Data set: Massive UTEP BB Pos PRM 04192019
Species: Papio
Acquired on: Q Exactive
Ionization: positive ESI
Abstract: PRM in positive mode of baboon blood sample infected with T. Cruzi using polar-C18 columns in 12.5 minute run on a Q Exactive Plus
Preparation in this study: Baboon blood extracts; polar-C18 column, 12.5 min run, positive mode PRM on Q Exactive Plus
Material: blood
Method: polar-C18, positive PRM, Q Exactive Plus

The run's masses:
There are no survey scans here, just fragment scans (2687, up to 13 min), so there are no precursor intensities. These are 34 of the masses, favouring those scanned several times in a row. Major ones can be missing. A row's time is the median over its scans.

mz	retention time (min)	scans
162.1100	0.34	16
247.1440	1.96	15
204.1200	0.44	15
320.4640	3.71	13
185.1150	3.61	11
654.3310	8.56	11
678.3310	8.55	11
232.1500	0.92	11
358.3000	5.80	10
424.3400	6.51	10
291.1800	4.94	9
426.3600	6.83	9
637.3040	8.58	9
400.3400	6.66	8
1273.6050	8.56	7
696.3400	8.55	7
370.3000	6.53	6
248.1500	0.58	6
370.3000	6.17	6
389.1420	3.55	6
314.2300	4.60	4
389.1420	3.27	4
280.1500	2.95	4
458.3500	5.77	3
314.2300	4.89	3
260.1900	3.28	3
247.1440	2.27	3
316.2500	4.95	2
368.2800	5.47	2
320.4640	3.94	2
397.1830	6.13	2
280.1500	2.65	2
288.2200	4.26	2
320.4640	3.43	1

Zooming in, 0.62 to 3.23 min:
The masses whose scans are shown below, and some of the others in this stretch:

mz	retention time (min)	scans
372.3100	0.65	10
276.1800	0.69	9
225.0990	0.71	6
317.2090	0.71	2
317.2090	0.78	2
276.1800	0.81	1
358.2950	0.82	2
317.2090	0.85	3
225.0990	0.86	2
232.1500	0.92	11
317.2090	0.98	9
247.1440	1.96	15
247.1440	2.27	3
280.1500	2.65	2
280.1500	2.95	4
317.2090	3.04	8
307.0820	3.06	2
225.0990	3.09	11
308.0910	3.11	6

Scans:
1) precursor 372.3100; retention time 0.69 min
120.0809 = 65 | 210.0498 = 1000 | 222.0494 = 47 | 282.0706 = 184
Tentative composition C21H42NO4+. A better scan would help confirm this. Some main peaks are unassigned, so the spectrum may be mixed.

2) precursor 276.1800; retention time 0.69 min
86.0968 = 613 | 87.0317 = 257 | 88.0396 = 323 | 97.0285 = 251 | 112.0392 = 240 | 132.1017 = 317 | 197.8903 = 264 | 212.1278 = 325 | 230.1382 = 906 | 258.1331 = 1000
Reads as inorganic or metal-containing ion. A better scan would help confirm this. (p = 0.78)

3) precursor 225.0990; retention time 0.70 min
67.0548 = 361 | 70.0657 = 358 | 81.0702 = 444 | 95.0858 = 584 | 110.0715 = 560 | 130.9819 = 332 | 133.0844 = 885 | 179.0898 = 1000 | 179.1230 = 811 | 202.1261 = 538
Reads as inorganic or metal-containing ion. A better scan would help confirm this. (p = 0.78)

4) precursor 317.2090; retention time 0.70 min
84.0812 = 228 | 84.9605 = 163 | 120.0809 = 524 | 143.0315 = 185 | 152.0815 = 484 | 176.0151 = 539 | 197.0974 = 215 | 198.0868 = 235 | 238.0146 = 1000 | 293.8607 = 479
Tentative composition C15H29N2O5+. A better scan would help confirm this.

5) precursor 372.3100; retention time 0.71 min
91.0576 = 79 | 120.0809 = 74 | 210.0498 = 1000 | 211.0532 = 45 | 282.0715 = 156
Tentative composition C21H42NO4+. A better scan would help confirm this. Some main peaks are unassigned, so the spectrum may be mixed.

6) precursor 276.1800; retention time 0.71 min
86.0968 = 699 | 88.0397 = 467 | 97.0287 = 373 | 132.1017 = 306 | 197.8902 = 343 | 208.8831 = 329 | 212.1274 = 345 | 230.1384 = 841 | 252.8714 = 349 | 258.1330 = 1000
Reads as inorganic or metal-containing ion. A better scan would help confirm this. (p = 0.78)

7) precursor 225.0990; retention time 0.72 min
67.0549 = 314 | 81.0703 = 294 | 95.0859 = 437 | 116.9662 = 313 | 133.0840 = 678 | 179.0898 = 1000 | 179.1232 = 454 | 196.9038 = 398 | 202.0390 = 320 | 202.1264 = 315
Reads as inorganic or metal-containing ion. A better scan would help confirm this. (p = 0.78)

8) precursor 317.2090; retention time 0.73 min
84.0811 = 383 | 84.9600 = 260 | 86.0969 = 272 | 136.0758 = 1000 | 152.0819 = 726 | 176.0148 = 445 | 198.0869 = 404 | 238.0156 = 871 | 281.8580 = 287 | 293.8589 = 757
Tentative composition C15H29N2O5+. A better scan would help confirm this.

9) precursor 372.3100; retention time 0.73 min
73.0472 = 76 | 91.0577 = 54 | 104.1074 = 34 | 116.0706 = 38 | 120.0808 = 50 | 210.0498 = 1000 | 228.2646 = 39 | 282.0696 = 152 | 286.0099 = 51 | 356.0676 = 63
Tentative composition C21H42NO4+. A better scan would help confirm this. Some main peaks are unassigned, so the spectrum may be mixed.

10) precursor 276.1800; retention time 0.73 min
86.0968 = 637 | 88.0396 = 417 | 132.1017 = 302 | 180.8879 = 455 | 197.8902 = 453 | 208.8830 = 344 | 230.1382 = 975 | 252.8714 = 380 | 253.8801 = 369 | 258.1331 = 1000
Reads as inorganic or metal-containing ion. A better scan would help confirm this. (p = 0.78)

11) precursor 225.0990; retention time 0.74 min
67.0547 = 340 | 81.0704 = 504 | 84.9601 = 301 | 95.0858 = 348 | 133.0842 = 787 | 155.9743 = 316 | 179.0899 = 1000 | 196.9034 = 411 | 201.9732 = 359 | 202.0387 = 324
Reads as inorganic or metal-containing ion. A better scan would help confirm this. (p = 0.78)

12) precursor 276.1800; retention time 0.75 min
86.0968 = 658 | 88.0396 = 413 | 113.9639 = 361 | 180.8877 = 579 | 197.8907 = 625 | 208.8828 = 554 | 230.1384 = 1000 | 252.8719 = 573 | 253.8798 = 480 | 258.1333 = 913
Reads as inorganic or metal-containing ion. A better scan would help confirm this. (p = 0.78)

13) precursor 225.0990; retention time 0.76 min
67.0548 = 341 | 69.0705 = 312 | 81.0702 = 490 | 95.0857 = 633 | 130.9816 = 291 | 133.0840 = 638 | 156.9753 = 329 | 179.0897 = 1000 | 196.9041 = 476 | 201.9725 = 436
Reads as inorganic or metal-containing ion. A better scan would help confirm this. (p = 0.78)

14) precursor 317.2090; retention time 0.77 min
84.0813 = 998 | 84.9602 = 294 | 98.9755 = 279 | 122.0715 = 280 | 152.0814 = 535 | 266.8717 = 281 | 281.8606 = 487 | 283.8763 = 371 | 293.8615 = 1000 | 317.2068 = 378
Tentative composition C15H29N2O5+. A better scan would help confirm this.

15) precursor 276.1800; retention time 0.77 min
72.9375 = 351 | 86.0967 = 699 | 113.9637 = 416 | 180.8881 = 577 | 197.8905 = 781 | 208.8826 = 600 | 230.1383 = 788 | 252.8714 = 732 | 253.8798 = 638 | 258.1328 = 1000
Reads as inorganic or metal-containing ion. A better scan would help confirm this. (p = 0.78)

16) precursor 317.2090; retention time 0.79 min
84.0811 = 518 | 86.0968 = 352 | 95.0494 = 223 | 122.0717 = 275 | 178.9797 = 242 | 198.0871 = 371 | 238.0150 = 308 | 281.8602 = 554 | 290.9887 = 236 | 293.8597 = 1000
Tentative composition C15H29N2O5+. A better scan would help confirm this.

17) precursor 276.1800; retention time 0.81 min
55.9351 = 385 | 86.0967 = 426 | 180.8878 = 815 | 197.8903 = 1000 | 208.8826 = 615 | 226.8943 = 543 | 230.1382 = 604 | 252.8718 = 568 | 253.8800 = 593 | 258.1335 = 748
Reads as inorganic or metal-containing ion. (p = 0.80)

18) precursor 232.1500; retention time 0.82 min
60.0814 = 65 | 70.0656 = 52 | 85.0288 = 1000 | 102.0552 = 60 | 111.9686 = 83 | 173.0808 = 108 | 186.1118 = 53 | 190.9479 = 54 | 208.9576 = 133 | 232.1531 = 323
Low-mass fragments fit 70.0656 C4H8N+, 60.0814 C3H10N+.

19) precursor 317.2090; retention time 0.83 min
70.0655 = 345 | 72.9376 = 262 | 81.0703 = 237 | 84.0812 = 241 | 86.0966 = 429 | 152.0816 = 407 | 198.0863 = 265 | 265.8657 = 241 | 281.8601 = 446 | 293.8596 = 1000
Tentative composition C15H29N2O5+. A better scan would help confirm this.

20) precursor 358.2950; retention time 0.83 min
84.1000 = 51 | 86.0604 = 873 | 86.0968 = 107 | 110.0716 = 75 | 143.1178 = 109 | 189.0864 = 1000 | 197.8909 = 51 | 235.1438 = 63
Low-mass fragments fit 86.0968 C5H12N+, 86.0604 C4H8NO+.

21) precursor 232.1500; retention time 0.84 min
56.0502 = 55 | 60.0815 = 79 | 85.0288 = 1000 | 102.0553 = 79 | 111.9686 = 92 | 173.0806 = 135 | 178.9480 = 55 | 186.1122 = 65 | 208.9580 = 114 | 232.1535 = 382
Low-mass fragments fit 60.0815 C3H10N+, 56.0502 C3H6N+.

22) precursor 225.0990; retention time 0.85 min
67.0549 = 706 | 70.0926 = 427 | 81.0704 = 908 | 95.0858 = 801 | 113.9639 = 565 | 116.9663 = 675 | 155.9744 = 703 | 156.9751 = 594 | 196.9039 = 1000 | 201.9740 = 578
Reads as inorganic or metal-containing ion. A better scan would help confirm this. (p = 0.78)

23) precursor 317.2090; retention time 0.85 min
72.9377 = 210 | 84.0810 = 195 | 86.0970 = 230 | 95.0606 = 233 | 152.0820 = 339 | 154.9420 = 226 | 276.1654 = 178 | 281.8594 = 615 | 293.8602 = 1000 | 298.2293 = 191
Tentative composition C15H29N2O5+. A better scan would help confirm this.

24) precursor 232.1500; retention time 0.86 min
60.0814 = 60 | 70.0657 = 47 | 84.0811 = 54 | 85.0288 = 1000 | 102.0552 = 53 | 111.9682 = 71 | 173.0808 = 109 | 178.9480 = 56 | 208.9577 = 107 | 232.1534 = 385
Low-mass fragments fit 84.0811 C5H10N+, 60.0814 C3H10N+.

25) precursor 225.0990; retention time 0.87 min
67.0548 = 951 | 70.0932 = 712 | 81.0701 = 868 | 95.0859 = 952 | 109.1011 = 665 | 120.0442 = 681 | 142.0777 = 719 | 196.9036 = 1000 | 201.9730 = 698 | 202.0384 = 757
Low-mass fragments fit 95.0859 C7H11+, 81.0701 C6H9+, 67.0548 C5H7+.

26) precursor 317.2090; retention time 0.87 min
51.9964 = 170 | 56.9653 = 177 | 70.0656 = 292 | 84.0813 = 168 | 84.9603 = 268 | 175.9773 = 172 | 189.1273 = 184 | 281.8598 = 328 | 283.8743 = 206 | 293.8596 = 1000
Tentative composition C15H29N2O5+. A better scan would help confirm this.

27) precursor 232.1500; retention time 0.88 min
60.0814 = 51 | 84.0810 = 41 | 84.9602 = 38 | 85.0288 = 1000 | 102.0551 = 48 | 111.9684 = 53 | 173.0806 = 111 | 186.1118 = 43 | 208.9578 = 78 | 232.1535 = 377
Low-mass fragments fit 60.0814 C3H10N+.

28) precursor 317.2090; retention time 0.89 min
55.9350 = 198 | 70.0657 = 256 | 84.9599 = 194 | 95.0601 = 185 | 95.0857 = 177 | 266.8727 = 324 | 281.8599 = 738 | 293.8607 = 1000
Tentative composition C15H29N2O5+. A better scan would help confirm this.

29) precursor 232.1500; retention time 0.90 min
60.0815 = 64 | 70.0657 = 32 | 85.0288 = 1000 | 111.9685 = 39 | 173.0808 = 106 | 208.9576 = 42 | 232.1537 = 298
Low-mass fragments fit 60.0815 C3H10N+.

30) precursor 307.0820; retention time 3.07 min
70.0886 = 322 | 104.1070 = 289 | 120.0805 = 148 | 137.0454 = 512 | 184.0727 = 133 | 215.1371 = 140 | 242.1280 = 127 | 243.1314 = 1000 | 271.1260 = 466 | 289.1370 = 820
Low-mass fragments fit 104.1070 C5H14NO+.

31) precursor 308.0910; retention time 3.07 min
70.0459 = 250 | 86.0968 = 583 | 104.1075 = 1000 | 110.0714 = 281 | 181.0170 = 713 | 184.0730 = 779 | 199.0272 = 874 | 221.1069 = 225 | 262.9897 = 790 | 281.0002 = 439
Low-mass fragments fit 104.1075 C5H14NO+, 86.0968 C5H12N+.

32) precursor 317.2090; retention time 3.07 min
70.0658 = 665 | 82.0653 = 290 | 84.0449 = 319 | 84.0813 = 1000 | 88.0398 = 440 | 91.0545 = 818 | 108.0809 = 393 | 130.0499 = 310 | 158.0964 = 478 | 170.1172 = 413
Low-mass fragments fit 108.0809 C7H10N+, 91.0545 C7H7+, 88.0398 C3H6NO2+, 84.0813 C5H10N+, 84.0449 C4H6NO+, 82.0653 C5H8N+, 70.0658 C4H8N+.

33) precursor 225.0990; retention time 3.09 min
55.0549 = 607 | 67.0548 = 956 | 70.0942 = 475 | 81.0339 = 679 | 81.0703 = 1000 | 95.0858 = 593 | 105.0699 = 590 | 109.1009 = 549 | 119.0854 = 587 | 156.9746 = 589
Low-mass fragments fit 105.0699 C8H9+, 95.0858 C7H11+, 81.0703 C6H9+, 67.0548 C5H7+, 55.0549 C4H7+. Tentative formulas, best first: C9H13N4O3+ 0.17.

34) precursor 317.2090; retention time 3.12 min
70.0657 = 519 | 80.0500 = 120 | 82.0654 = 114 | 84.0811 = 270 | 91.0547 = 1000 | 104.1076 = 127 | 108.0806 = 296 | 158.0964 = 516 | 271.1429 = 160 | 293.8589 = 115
Low-mass fragments fit 104.1076 C5H14NO+, 91.0547 C7H7+, 84.0811 C5H10N+, 82.0654 C5H8N+, 80.0500 C5H6N+, 70.0657 C4H8N+.

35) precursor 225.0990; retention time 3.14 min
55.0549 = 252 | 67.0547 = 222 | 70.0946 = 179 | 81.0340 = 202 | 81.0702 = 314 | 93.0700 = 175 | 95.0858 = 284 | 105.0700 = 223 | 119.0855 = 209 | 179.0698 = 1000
Likely calcium adduct ion: CaC5H19N3O4+. (p = 0.58)

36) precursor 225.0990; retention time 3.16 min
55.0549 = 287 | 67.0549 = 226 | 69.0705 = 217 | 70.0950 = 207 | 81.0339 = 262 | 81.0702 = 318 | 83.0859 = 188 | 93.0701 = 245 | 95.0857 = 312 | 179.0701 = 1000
Likely calcium adduct ion: CaC5H19N3O4+. (p = 0.58)

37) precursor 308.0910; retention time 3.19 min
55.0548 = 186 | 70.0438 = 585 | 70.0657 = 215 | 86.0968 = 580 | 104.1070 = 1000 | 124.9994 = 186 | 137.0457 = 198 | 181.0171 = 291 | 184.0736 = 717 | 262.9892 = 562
Low-mass fragments fit 104.1070 C5H14NO+, 86.0968 C5H12N+, 70.0657 C4H8N+, 55.0548 C4H7+.

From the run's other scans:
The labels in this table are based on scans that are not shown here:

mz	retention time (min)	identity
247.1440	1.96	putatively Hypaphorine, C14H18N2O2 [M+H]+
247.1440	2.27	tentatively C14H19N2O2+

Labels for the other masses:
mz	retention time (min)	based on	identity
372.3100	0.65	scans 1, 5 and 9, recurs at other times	tentatively C21H42NO4+ (the spectrum may be mixed) (perhaps background, or a peak's tail)
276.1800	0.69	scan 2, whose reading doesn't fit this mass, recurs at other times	not assigned (perhaps background, or a peak's tail)
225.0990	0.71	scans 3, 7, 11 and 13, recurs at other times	probably an inorganic or metal-containing ion (perhaps background, or a peak's tail)
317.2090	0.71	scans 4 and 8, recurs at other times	tentatively C15H29N2O5+ (perhaps background, or a peak's tail)
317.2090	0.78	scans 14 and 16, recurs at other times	tentatively C15H29N2O5+ (perhaps background, or a peak's tail)
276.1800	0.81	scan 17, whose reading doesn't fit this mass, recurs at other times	not assigned (perhaps background, or a peak's tail)
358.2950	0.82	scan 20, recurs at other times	not assigned (perhaps background, or a peak's tail)
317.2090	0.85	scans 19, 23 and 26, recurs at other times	tentatively C15H29N2O5+ (perhaps background, or a peak's tail)
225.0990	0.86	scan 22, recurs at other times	probably an inorganic or metal-containing ion (perhaps background, or a peak's tail)
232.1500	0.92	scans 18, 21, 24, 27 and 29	not assigned
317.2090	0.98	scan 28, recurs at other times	tentatively C15H29N2O5+ (perhaps background, or a peak's tail)
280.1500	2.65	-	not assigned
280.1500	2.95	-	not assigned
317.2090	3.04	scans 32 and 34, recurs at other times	not assigned (perhaps background, or a peak's tail)
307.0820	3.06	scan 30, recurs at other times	not assigned (perhaps background, or a peak's tail)
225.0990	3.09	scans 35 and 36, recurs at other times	probably a calcium adduct ion (perhaps background, or a peak's tail)
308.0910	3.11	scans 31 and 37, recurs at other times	not assigned (perhaps background, or a peak's tail)